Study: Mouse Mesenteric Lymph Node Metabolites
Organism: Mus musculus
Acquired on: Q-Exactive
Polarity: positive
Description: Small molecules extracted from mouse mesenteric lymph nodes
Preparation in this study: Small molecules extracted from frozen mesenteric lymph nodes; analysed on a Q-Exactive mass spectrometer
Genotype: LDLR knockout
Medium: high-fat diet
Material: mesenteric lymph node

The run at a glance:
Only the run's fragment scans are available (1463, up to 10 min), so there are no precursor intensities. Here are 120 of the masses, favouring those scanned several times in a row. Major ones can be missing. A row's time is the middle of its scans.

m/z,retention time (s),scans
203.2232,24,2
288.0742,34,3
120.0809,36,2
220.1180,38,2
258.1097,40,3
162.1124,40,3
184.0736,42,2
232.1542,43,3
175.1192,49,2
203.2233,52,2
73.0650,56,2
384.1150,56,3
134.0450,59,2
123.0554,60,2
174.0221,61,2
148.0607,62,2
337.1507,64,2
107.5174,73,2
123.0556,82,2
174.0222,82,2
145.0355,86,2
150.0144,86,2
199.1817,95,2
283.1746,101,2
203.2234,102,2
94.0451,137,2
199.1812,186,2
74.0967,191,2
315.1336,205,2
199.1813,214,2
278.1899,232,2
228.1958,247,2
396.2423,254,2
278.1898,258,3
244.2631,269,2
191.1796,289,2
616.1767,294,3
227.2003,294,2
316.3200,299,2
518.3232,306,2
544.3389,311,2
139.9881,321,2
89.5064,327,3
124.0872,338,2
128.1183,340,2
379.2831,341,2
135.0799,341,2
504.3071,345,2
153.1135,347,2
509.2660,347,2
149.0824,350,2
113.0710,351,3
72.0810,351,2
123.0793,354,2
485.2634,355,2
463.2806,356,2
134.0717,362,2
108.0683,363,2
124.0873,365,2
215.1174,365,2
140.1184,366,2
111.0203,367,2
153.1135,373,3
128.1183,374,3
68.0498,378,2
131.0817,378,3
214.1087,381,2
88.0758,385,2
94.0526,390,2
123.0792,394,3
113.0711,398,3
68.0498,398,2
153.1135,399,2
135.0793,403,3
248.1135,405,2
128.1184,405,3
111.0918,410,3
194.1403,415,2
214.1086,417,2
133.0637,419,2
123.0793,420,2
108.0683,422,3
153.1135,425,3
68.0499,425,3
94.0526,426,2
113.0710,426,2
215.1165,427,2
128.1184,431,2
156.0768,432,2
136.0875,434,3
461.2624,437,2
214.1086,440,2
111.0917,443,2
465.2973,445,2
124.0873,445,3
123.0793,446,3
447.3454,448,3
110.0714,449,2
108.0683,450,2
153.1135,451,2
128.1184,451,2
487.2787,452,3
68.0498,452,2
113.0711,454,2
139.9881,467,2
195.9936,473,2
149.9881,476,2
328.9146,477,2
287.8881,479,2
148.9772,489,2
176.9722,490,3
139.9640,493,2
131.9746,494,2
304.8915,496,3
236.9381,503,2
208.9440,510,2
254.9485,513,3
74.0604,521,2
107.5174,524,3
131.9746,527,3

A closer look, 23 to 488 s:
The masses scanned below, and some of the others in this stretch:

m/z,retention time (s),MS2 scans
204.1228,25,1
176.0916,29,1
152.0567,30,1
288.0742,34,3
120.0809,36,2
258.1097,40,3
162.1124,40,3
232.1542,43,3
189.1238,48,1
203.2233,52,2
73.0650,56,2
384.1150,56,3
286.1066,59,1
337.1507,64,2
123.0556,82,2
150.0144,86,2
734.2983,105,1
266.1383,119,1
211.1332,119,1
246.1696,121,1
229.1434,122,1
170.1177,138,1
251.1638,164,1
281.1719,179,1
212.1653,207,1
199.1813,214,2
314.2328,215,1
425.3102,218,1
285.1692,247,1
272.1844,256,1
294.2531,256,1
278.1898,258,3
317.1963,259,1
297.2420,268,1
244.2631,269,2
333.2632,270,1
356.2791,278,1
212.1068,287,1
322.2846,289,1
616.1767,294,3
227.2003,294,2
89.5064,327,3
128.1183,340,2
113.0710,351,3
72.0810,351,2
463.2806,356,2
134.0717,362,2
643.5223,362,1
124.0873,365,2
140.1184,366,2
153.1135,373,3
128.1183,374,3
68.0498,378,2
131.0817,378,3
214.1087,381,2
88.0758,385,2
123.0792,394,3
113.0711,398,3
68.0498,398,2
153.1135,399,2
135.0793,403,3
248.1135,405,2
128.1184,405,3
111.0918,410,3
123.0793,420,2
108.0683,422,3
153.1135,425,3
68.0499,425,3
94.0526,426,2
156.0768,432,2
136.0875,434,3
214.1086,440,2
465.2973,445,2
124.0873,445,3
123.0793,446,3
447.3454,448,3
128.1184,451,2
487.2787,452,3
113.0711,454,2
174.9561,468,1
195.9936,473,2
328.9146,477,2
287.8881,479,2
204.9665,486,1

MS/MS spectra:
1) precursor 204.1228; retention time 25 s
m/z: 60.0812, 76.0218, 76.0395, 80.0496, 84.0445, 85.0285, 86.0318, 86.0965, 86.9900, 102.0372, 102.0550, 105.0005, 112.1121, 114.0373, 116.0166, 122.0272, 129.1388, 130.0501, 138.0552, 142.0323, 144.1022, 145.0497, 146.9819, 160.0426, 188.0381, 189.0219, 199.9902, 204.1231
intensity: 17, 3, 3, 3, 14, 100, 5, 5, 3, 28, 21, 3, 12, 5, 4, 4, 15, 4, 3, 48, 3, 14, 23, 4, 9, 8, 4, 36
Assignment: Ion formula C9H18NO4+; adduct and structure open. (p = 1.00).
Peaks:
  60.0812 C3H10N+ (loss of C6H8O4)
  84.0445 C4H6NO+ (loss of C5H12O3)
  85.0285 C4H5O2+ (loss of C5H13NO2)
  86.0965 C5H12N+ (loss of C4H6O4)
  102.0550 C4H8NO2+ (loss of C5H10O2)
  112.1121 C7H14N+ (loss of C2H4O4)
  145.0497 C6H9O4+ (loss of C3H9N)
  204.1231 C9H18NO4+ (precursor)

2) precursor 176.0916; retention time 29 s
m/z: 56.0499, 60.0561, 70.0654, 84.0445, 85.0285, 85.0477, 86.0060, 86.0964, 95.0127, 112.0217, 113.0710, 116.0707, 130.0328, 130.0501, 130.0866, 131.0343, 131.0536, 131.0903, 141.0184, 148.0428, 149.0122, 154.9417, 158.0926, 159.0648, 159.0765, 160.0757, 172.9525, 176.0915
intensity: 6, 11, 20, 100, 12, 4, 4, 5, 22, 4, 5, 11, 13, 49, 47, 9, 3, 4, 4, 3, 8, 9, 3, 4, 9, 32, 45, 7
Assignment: Ion C7H14NO4+, likely [M+H]+ of C7H13NO4; structure open. (p = 0.91).
Peaks:
  56.0499 C3H6N+ (loss of C4H8O4)
  70.0654 C4H8N+ (loss of C3H6O4)
  84.0445 C4H6NO+ (loss of C3H8O3)
  85.0285 C4H5O2+ (loss of C3H9NO2)
  86.0964 C5H12N+ (loss of C2H2O4)
  95.0127 C5H3O2+
  116.0707 C5H10NO2+ (loss of C2H4O2)
  130.0501 C5H8NO3+ (loss of C2H6O)
  130.0866 C6H12NO2+ (loss of CH2O2)
  131.0343 C5H7O4+ (loss of C2H7N)
  159.0648 C7H11O4+ (loss of NH3)
  176.0915 C7H14NO4+ (precursor)
Candidates for C7H13NO4 [M+H]+, with the chance of each:
  Poly(gamma-ethyl L-glutamate), CCOC(=O)CCC(N)C(=O)O 29%
  something else 71%

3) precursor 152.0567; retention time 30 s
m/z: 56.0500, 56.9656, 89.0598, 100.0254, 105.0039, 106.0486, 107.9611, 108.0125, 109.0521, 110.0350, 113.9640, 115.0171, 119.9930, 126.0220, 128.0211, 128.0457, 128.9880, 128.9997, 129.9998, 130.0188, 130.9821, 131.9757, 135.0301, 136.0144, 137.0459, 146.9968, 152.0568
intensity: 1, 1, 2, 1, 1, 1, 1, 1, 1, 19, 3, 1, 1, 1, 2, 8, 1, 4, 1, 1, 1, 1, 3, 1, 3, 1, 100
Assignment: Ion formula C5H6N5O+; adduct and structure open. (p = 1.00).
Peaks:
  56.0500 C3H6N+ (loss of C2N4O)
  110.0350 C4H4N3O+ (loss of CH2N2)
  135.0301 C5H3N4O+ (loss of NH3)
  152.0568 C5H6N5O+ (precursor)

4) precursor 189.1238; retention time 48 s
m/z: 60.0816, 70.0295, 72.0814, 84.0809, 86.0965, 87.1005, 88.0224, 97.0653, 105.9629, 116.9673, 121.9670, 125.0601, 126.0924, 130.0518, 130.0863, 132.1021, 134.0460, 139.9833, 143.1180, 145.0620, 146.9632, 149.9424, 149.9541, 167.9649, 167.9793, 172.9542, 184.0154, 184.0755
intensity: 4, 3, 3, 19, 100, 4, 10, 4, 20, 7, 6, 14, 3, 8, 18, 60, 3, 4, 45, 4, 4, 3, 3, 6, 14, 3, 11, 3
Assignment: Ion C8H17N2O3+, likely [M+H]+ of C8H16N2O3; structure open. (p = 0.94). Class: Carboxylic acids and derivatives.
Peaks:
  60.0816 C3H10N+ (loss of C5H7NO3)
  84.0809 C5H10N+ (loss of C3H7NO3)
  86.0965 C5H12N+ (loss of C3H5NO3)
  125.0601 C7H9O2+
  130.0863 C6H12NO2+ (loss of C2H5NO)
  132.1021 C6H14NO2+ (loss of C2H3NO)
  143.1180 C7H15N2O+ (loss of CH2O2)
  145.0620 C5H9N2O3+ (loss of C3H8)
Candidates for C8H16N2O3 [M+H]+, with the chance of each:
  Gly-Leu, CC(C)CC(NC(=O)CN)C(=O)O 33%
  Gly-Ile, CCC(C)C(NC(=O)CN)C(=O)O 8%
  something else 59%

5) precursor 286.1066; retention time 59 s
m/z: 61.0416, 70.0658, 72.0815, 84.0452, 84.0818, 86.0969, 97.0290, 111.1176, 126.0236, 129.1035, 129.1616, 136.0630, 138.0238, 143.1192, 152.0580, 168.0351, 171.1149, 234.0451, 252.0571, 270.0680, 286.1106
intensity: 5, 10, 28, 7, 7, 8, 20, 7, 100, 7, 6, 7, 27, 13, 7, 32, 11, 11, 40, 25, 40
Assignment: Low-mass fragments fit 143.1192 C7H15N2O+, 129.1035 C6H13N2O+, 111.1176 C8H15+, 86.0969 C5H12N+, 84.0818 C5H10N+, 84.0452 C4H6NO+, 72.0815 C4H10N+, 70.0658 C4H8N+. No formula scored well. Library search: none.

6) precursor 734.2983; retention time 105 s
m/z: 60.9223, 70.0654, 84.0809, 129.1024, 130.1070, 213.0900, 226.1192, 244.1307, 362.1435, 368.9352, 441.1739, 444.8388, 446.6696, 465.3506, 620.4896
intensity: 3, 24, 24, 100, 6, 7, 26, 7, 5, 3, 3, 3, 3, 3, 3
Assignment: Ion C29H48N7O13S+, likely [M+H]+ of C29H47N7O13S; structure open. (p = 0.92). Class: Polypeptides.
Peaks:
  70.0654 C4H8N+
  84.0809 C5H10N+
  129.1024 C6H13N2O+
  226.1192 C10H16N3O3+
Candidates for C29H47N7O13S [M+H]+, with the chance of each:
  CSCCC(NC(=O)C(CC(=O)O)NC(=O)C1CCCN1C(=O)C(CCC(=O)O)NC(=O)C(CCCCN)NC(=O)C(N)CC(=O)O)C(=O)O (in silico) 10%
  CSCCC(NC(=O)C(CC(=O)O)NC(=O)C1CCCN1C(=O)C(CCC(=O)O)NC(=O)C(CC(=O)O)NC(=O)C(N)CCCCN)C(=O)O (in silico) 4%
  something else 86%

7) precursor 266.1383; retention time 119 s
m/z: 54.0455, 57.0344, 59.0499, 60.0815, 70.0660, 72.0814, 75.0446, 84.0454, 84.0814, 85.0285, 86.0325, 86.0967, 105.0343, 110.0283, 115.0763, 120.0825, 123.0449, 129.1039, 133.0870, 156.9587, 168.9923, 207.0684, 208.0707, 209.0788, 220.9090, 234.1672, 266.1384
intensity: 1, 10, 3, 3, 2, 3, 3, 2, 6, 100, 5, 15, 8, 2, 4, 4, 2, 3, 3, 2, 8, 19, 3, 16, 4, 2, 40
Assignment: Ion formula C14H20NO4+; adduct and structure open. (p = 1.00).
Peaks:
  57.0344 C3H5O+
  84.0814 C5H10N+ (loss of C9H10O4)
  85.0285 C4H5O2+ (loss of C10H15NO2)
  86.0967 C5H12N+ (loss of C9H8O4)
  105.0343 C7H5O+ (loss of C7H15NO3)
  266.1384 C14H20NO4+ (precursor)

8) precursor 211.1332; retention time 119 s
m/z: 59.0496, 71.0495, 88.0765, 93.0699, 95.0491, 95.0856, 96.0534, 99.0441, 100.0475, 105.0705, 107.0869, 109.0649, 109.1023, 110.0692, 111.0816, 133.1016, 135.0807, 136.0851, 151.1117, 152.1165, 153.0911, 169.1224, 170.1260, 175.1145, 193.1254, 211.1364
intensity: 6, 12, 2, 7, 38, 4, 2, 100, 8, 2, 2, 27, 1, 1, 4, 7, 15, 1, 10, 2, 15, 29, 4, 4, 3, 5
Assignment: Ion formula C12H19O3+; adduct and structure open. (p = 1.00).
Peaks:
  59.0496 C3H7O+ (loss of C9H12O2)
  71.0495 C4H7O+ (loss of C8H12O2)
  93.0699 C7H9+ (loss of C5H10O3)
  95.0491 C6H7O+ (loss of C6H12O2)
  95.0856 C7H11+ (loss of C5H8O3)
  99.0441 C5H7O2+ (loss of C7H12O)
  109.0649 C7H9O+ (loss of C5H10O2)
  133.1016 C10H13+ (loss of C2H6O3)
  135.0807 C9H11O+ (loss of C3H8O2)
  151.1117 C10H15O+ (loss of C2H4O2)
  153.0911 C9H13O2+ (loss of C3H6O)
  169.1224 C10H17O2+ (loss of C2H2O)

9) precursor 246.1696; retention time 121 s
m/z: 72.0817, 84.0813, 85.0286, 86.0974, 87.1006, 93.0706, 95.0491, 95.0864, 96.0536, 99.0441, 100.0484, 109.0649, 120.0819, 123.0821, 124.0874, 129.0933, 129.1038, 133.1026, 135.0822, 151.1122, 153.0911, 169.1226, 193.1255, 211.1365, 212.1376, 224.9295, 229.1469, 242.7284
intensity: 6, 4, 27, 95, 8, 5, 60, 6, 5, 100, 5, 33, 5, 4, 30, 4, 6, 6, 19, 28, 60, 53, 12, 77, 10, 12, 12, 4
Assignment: Ion formula C12H24NO4+; adduct and structure open. (p = 1.00).
Peaks:
  85.0286 C4H5O2+ (loss of C8H19NO2)
  93.0706 C7H9+
  95.0491 C6H7O+
  95.0864 C7H11+ (loss of C5H13NO4)
  99.0441 C5H7O2+ (loss of C7H17NO2)
  109.0649 C7H9O+
  133.1026 C10H13+
  151.1122 C10H15O+
  153.0911 C9H13O2+
  169.1226 C10H17O2+ (loss of C2H7NO2)

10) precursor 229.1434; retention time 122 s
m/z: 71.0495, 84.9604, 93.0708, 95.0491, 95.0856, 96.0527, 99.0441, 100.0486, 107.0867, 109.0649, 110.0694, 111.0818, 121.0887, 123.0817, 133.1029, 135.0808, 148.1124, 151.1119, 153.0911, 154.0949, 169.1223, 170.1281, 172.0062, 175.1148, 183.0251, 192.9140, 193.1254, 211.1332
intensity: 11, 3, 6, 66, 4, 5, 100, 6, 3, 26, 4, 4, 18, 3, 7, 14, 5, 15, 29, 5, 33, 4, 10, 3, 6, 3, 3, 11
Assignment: Ion C12H21O4+, likely [M+H]+ of C12H20O4; structure open. (p = 0.94).
Peaks:
  71.0495 C4H7O+ (loss of C8H14O3)
  93.0708 C7H9+ (loss of C5H12O4)
  95.0491 C6H7O+ (loss of C6H14O3)
  95.0856 C7H11+ (loss of C5H10O4)
  99.0441 C5H7O2+ (loss of C7H14O2)
  109.0649 C7H9O+ (loss of C5H12O3)
  111.0818 C7H11O+ (loss of C5H10O3)
  135.0808 C9H11O+
  151.1119 C10H15O+ (loss of C2H6O3)
  153.0911 C9H13O2+ (loss of C3H8O2)
  169.1223 C10H17O2+ (loss of C2H4O2)
  211.1332 C12H19O3+ (loss of H2O)

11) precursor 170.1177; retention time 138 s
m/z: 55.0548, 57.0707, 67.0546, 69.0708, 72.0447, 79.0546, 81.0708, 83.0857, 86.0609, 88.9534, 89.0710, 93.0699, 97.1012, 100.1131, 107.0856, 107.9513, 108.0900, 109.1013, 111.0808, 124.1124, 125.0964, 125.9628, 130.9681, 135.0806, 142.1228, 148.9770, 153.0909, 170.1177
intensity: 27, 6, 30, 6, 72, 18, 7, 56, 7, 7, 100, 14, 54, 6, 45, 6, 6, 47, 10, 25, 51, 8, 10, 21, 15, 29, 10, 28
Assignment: Ion formula C9H16NO2+; adduct and structure open. (p = 1.00).
Peaks:
  55.0548 C4H7+ (loss of C5H9NO2)
  57.0707 C4H9+ (loss of C5H7NO2)
  67.0546 C5H7+ (loss of C4H9NO2)
  69.0708 C5H9+ (loss of C4H7NO2)
  72.0447 C3H6NO+ (loss of C6H10O)
  79.0546 C6H7+ (loss of C3H9NO2)
  81.0708 C6H9+ (loss of C3H7NO2)
  83.0857 C6H11+ (loss of C3H5NO2)
  86.0609 C4H8NO+ (loss of C5H8O)
  93.0699 C7H9+ (loss of C2H7NO2)
  97.1012 C7H13+ (loss of C2H3NO2)
  100.1131 C6H14N+ (loss of C3H2O2)
  107.0856 C8H11+ (loss of CH5NO2)
  109.1013 C8H13+ (loss of CH3NO2)
  111.0808 C7H11O+ (loss of C2H5NO)
  124.1124 C8H14N+ (loss of CH2O2)
  125.0964 C8H13O+ (loss of CH3NO)
  135.0806 C9H11O+ (loss of H2O + NH3)
  142.1228 C8H16NO+ (loss of CO)
  153.0909 C9H13O2+ (loss of NH3)
  170.1177 C9H16NO2+ (precursor)

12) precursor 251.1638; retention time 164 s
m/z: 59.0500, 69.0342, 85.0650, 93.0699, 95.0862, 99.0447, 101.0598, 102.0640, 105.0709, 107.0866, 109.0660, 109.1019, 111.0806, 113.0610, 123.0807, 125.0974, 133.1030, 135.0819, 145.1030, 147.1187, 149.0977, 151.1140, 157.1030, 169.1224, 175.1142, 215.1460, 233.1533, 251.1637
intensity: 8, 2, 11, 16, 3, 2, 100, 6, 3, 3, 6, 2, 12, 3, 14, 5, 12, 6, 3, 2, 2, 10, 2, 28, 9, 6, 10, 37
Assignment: Ion formula C15H23O3+; adduct and structure open. (p = 1.00).
Peaks:
  59.0500 C3H7O+ (loss of C12H16O2)
  85.0650 C5H9O+ (loss of C10H14O2)
  93.0699 C7H9+ (loss of C8H14O3)
  101.0598 C5H9O2+ (loss of C10H14O)
  109.0660 C7H9O+ (loss of C8H14O2)
  111.0806 C7H11O+ (loss of C8H12O2)
  123.0807 C8H11O+ (loss of C7H12O2)
  125.0974 C8H13O+ (loss of C7H10O2)
  169.1224 C10H17O2+ (loss of C5H6O)
  233.1533 C15H21O2+ (loss of H2O)
  251.1637 C15H23O3+ (precursor)

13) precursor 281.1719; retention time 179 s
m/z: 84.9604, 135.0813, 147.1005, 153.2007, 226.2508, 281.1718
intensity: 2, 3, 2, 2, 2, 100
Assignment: Tentative composition C14H26NaO4+.

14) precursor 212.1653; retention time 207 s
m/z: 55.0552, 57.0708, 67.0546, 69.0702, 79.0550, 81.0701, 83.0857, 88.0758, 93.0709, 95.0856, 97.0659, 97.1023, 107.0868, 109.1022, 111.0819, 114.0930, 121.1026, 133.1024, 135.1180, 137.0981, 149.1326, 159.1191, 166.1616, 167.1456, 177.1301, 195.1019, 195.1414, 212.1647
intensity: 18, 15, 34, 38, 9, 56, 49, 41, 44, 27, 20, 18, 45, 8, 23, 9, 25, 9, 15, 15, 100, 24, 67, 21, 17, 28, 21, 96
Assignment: Ion formula C12H22NO2+; adduct and structure open. (p = 1.00).
Peaks:
  55.0552 C4H7+ (loss of C8H15NO2)
  57.0708 C4H9+ (loss of C8H13NO2)
  67.0546 C5H7+ (loss of C7H15NO2)
  69.0702 C5H9+ (loss of C7H13NO2)
  79.0550 C6H7+ (loss of C6H15NO2)
  81.0701 C6H9+ (loss of C6H13NO2)
  83.0857 C6H11+ (loss of C6H11NO2)
  88.0758 C4H10NO+ (loss of C8H12O)
  93.0709 C7H9+ (loss of C5H13NO2)
  95.0856 C7H11+ (loss of C5H11NO2)
  97.0659 C6H9O+ (loss of C6H13NO)
  97.1023 C7H13+ (loss of C5H9NO2)
  107.0868 C8H11+ (loss of C4H11NO2)
  109.1022 C8H13+ (loss of C4H9NO2)
  133.1024 C10H13+
  135.1180 C10H15+ (loss of C2H7NO2)
  149.1326 C11H17+ (loss of CH5NO2)
  212.1647 C12H22NO2+ (precursor)
Candidates, with the chance of each:
  azacyclotridecane-2,13-dione, O=C1CCCCCCCCCCC(=O)N1 as [M+H]+ 16%
  12-amino-12-oxododecanoic acid, NC(=O)CCCCCCCCCCC(=O)O as [M+H-H2O]+ (in silico) 9%
  something else 75%

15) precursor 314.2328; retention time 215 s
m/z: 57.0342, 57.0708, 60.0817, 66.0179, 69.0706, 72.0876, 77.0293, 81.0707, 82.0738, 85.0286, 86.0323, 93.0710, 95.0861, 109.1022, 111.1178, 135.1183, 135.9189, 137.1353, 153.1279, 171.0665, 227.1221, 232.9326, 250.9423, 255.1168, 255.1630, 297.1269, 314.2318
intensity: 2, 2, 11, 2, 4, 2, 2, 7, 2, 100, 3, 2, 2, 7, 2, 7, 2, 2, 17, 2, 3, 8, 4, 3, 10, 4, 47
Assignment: Ion formula C17H32NO4+; adduct and structure open. (p = 1.00). Class: Fatty Acyls.
Peaks:
  60.0817 C3H10N+
  81.0707 C6H9+
  85.0286 C4H5O2+
  109.1022 C8H13+
  153.1279 C10H17O+ (loss of C7H15NO3)
  314.2318 C17H32NO4+ (precursor)

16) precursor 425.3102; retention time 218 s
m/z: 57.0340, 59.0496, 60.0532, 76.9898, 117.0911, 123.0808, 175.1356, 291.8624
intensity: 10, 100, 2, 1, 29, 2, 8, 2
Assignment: [M+H]+, C21H44O8, CC(O)COC(C)COC(C)COC(C)COC(C)COC(C)COC(C)CO, PPG (7) [level 2]. (Organooxygen compounds).
Peaks:
  57.0340 C3H5O+
  59.0496 C3H7O+
  117.0911 C6H13O2+

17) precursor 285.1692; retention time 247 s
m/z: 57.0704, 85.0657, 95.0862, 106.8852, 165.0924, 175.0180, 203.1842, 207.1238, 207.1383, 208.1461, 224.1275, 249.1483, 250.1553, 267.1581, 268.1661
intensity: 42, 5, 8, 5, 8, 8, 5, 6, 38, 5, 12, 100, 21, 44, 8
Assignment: Ion C15H25O5+, likely [M+H]+ of C15H24O5; structure open. (p = 0.88).
Peaks:
  57.0704 C4H9+
  85.0657 C5H9O+
  95.0862 C7H11+ (loss of C8H14O5)
  165.0924 C10H13O2+ (loss of C5H12O3)
  207.1238 C9H19O5+ (loss of C6H6)
  207.1383 C13H19O2+ (loss of C2H6O3)
  249.1483 C15H21O3+ (loss of 2 H2O)
  250.1553 C15H22O3+•
  267.1581 C15H23O4+ (loss of H2O)
Candidates for C15H24O5 [M+H]+, with the chance of each:
  Dihydroartemisinin, CC1CCC2C(C)C(O)OC3OC4(C)CCC1C32OO4 14%
  CC(C)(C)C1(O)CC2OCCC23COC2OCC(O)C231 3%
  something else 83%

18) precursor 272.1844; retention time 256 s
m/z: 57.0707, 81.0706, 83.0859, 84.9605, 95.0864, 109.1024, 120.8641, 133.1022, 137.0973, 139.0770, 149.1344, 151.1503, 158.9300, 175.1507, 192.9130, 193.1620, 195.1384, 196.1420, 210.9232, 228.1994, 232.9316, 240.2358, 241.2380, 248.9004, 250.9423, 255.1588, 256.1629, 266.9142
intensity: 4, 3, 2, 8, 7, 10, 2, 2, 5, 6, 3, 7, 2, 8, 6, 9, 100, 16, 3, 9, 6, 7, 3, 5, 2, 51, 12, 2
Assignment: Ion C14H26NO4+, likely [M+NH4]+ of C14H22O4; structure open. This scan alone may not settle the call. (p = 0.90).
Peaks:
  95.0864 C7H11+ (loss of C7H15NO4)
  109.1024 C8H13+ (loss of C6H13NO4)
  137.0973 C9H13O+ (loss of C5H13NO3)
  195.1384 C12H19O2+ (loss of C2H7NO2)
  255.1588 C14H23O4+ (loss of NH3)

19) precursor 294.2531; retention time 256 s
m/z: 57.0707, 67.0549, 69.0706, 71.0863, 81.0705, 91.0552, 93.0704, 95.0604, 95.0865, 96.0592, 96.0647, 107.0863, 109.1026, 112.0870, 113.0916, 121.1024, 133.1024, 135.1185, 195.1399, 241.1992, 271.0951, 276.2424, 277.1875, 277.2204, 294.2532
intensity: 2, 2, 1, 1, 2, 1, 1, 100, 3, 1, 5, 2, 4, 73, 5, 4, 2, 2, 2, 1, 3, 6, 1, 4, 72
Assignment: Ion C17H32N3O+, likely [M+H]+ of C17H31N3O; structure open. (p = 0.97). Class: Fatty Acyls.
Peaks:
  95.0604 C5H7N2+ (loss of C12H25NO)
  112.0870 C5H10N3+ (loss of C12H22O)
  276.2424 C17H30N3+ (loss of H2O)
  294.2532 C17H32N3O+ (precursor)

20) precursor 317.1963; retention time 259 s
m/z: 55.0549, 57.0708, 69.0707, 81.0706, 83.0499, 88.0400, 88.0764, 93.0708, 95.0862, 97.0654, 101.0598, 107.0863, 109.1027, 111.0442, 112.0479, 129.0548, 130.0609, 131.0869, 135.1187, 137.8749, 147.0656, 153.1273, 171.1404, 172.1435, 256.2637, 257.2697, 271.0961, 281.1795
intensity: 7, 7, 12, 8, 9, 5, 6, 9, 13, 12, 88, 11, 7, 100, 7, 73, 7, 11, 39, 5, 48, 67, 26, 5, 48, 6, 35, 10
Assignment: Ion C16H29O6+, likely [M+H]+ of C16H28O6; structure open. (p = 0.95).
Peaks:
  55.0549 C4H7+
  57.0708 C4H9+
  69.0707 C5H9+
  81.0706 C6H9+
  83.0499 C5H7O+
  93.0708 C7H9+
  95.0862 C7H11+
  97.0654 C6H9O+
  101.0598 C5H9O2+
  107.0863 C8H11+
  111.0442 C6H7O2+
  129.0548 C6H9O3+ (loss of C10H20O3)
  131.0869 C10H11+
  147.0656 C6H11O4+ (loss of C10H18O2)
  153.1273 C10H17O+ (loss of C6H12O5)

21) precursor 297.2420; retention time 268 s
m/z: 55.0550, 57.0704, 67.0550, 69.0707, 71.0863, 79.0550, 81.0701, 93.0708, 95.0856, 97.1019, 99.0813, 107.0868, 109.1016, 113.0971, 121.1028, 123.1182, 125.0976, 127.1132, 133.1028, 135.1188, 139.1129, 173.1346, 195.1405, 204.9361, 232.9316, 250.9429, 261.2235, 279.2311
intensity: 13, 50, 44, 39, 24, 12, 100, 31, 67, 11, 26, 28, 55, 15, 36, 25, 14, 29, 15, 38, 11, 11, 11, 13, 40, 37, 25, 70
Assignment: Tentatively the lipid FA 18:1;O2 (C18H34O4, [M+H-H2O]+). (p = 0.52).
Peaks:
  55.0550 C4H7+
  57.0704 C4H9+
  67.0550 C5H7+
  69.0707 C5H9+
  71.0863 C5H11+
  79.0550 C6H7+
  81.0701 C6H9+
  93.0708 C7H9+
  95.0856 C7H11+
  97.1019 C7H13+
  99.0813 C6H11O+ (loss of C12H22O2)
  107.0868 C8H11+ (loss of C10H22O3)
  109.1016 C8H13+ (loss of C10H20O3)
  113.0971 C7H13O+ (loss of C11H20O2)
  123.1182 C9H15+ (loss of C9H18O3)
  139.1129 C9H15O+ (loss of C9H18O2)
  261.2235 C18H29O+ (loss of 2 H2O)
  279.2311 C18H31O2+ (loss of H2O)

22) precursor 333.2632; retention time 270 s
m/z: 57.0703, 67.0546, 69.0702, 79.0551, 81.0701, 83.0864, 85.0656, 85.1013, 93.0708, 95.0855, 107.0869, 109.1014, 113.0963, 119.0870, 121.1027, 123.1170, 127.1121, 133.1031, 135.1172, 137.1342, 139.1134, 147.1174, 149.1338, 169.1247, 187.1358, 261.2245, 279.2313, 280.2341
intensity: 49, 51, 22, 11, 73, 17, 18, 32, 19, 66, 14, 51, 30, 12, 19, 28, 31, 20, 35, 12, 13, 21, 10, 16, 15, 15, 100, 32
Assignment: Ion C18H37O5+, likely [M+H]+ of C18H36O5; structure open. (p = 0.96). Class: Fatty Acyls.
Peaks:
  57.0703 C4H9+
  67.0546 C5H7+
  69.0702 C5H9+
  79.0551 C6H7+
  81.0701 C6H9+
  83.0864 C6H11+
  85.0656 C5H9O+
  85.1013 C6H13+
  93.0708 C7H9+
  95.0855 C7H11+
  109.1014 C8H13+
  113.0963 C7H13O+
  123.1170 C9H15+
  127.1121 C8H15O+
  135.1172 C10H15+
  147.1174 C11H15+
  149.1338 C11H17+
  279.2313 C18H31O2+ (loss of 3 H2O)
Candidates for C18H36O5 [M+H]+, with the chance of each:
  CCCCCC(O)C(O)CC(O)CCCCCCCCC(=O)O (in silico) 5%
  9,10,13-trihydroxystearic acid, CCCCCC(O)CCC(O)C(O)CCCCCCCC(=O)O 4%
  9,12,13-trihydroxyoctadecanoic acid, CCCCCC(O)C(O)CCC(O)CCCCCCCC(=O)O (in silico) 3%
  something else 88%

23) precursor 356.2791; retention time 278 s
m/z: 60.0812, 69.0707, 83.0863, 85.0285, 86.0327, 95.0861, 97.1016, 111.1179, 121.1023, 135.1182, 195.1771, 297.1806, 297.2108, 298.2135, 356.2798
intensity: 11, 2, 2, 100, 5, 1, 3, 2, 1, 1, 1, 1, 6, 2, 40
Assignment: Ion C20H38NO4+, likely [M+H]+ of C20H37NO4; structure open. (p = 0.95). Class: Fatty Acyls.
Peaks:
  60.0812 C3H10N+
  85.0285 C4H5O2+
  356.2798 C20H38NO4+ (precursor)

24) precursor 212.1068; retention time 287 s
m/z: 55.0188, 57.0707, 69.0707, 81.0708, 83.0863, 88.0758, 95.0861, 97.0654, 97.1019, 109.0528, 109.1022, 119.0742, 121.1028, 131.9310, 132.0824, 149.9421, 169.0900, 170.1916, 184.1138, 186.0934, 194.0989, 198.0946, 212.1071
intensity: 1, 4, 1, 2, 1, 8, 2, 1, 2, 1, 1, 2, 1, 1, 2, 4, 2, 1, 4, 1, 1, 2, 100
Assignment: Low-mass fragments fit 109.1022 C8H13+, 97.1019 C7H13+, 95.0861 C7H11+, 88.0758 C4H10NO+, 83.0863 C6H11+, 81.0708 C6H9+, 69.0707 C5H9+, 57.0707 C4H9+, 55.0188 C3H3O+. No formula scored well. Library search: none.

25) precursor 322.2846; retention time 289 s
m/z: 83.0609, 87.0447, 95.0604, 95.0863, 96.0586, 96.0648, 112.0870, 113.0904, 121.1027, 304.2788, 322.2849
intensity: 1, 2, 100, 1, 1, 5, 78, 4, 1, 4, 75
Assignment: Ion C19H36N3O+, likely [M+H]+ of C19H35N3O; structure open. (p = 1.00). Class: Fatty Acyls.
Peaks:
  95.0604 C5H7N2+
  112.0870 C5H10N3+
  322.2849 C19H36N3O+ (precursor)
Candidates for C19H35N3O [M+H]+, with the chance of each:
  histamine-C14:0, CCCCCCCCCCCCCC(=O)NCCc1ncc[nH]1 17%
  something else 83%

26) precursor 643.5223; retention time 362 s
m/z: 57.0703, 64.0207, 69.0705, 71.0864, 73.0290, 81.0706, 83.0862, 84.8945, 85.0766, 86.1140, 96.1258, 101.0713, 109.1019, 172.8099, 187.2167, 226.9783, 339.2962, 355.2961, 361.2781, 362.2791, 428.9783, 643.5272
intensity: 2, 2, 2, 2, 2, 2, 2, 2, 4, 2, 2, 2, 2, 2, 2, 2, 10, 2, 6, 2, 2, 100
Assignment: Tentative composition C39H72NaO5+. This ion alone may not settle the call.

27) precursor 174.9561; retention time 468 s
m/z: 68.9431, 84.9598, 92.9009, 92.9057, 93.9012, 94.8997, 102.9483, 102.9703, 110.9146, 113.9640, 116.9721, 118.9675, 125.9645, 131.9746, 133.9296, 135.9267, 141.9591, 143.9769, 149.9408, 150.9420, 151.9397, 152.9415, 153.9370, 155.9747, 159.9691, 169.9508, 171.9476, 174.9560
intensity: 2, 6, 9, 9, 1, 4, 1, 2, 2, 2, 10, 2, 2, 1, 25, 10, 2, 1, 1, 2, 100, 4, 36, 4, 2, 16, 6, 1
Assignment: Reads as inorganic or metal-containing ion. (p = 0.80)

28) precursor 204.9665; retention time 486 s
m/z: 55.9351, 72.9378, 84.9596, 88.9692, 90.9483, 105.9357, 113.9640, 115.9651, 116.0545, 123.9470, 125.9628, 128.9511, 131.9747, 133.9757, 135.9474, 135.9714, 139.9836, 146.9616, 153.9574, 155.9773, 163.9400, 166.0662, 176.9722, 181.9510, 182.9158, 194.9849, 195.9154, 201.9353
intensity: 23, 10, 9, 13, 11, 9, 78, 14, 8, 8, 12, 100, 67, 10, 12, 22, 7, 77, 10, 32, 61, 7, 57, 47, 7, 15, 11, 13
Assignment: Reads as inorganic or metal-containing ion. (p = 0.80)

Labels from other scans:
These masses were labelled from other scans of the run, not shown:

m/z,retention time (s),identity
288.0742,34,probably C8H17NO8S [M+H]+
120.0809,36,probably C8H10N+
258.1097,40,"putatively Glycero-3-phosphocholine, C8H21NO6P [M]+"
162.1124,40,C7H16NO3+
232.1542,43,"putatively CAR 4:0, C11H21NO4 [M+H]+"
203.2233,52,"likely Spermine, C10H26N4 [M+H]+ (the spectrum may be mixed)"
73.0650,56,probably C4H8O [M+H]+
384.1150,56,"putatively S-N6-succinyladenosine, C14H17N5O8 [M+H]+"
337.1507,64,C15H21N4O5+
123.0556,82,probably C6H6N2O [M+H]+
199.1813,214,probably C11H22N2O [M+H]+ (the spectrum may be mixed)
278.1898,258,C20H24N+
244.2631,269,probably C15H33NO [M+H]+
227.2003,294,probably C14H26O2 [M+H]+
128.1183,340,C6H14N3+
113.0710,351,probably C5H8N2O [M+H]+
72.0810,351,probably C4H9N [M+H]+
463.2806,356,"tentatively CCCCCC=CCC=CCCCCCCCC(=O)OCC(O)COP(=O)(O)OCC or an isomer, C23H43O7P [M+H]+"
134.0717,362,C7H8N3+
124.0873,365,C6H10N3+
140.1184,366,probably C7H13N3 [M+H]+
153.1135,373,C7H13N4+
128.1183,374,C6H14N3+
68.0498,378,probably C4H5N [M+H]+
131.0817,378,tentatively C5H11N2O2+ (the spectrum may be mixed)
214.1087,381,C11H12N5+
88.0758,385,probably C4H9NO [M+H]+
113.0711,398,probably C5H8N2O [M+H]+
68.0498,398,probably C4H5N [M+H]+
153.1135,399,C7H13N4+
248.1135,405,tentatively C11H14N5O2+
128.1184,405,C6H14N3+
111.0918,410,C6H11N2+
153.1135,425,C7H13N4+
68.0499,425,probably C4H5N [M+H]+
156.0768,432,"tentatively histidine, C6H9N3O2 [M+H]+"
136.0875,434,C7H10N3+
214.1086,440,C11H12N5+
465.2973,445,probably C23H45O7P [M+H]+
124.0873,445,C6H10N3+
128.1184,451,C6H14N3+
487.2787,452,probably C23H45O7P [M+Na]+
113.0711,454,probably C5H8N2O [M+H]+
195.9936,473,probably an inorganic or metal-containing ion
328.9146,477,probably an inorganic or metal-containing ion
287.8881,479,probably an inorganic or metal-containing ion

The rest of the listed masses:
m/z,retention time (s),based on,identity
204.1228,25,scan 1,C9H18NO4+
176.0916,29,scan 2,probably C7H13NO4 [M+H]+
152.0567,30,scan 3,C5H6N5O+
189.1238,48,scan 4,probably C8H16N2O3 [M+H]+
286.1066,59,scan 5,unknown
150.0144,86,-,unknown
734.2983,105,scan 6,probably C29H47N7O13S [M+H]+
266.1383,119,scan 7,C14H20NO4+
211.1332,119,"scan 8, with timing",probably [M+H-H2O]+ of the molecule that gives 229.1434 (C12H20O4)
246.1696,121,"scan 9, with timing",probably [M+NH4]+ of the molecule that gives 229.1434 (C12H20O4)
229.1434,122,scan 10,probably C12H20O4 [M+H]+
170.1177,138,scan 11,C9H16NO2+
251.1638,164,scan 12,C15H23O3+
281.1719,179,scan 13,tentatively C14H26NaO4+
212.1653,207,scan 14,C12H22NO2+
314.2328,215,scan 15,C17H32NO4+
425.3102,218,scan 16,"putatively PPG (7), C21H44O8 [M+H]+, usually a lab contaminant"
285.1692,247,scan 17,probably C15H24O5 [M+H]+
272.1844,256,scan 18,probably C14H22O4 [M+NH4]+
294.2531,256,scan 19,probably C17H31N3O [M+H]+
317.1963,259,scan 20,probably C16H28O6 [M+H]+
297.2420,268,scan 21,"tentatively FA 18:1;O2, C18H34O4 [M+H-H2O]+"
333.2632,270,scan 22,probably C18H36O5 [M+H]+
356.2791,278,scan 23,probably C20H37NO4 [M+H]+
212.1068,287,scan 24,unknown
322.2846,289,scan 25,probably C19H35N3O [M+H]+
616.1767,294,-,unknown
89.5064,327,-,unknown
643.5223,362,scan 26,tentatively C39H72NaO5+
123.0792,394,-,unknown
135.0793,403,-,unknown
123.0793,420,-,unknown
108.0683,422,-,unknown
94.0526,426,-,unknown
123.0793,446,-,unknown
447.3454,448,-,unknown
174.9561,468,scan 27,probably an inorganic or metal-containing ion
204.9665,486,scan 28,probably an inorganic or metal-containing ion

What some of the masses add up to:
- At 122 s, 3 masses probably come from one molecule, C12H20O4: 229.1434 [M+H]+, 246.1696 [M+NH4]+ and 211.1332 [M+H-H2O]+.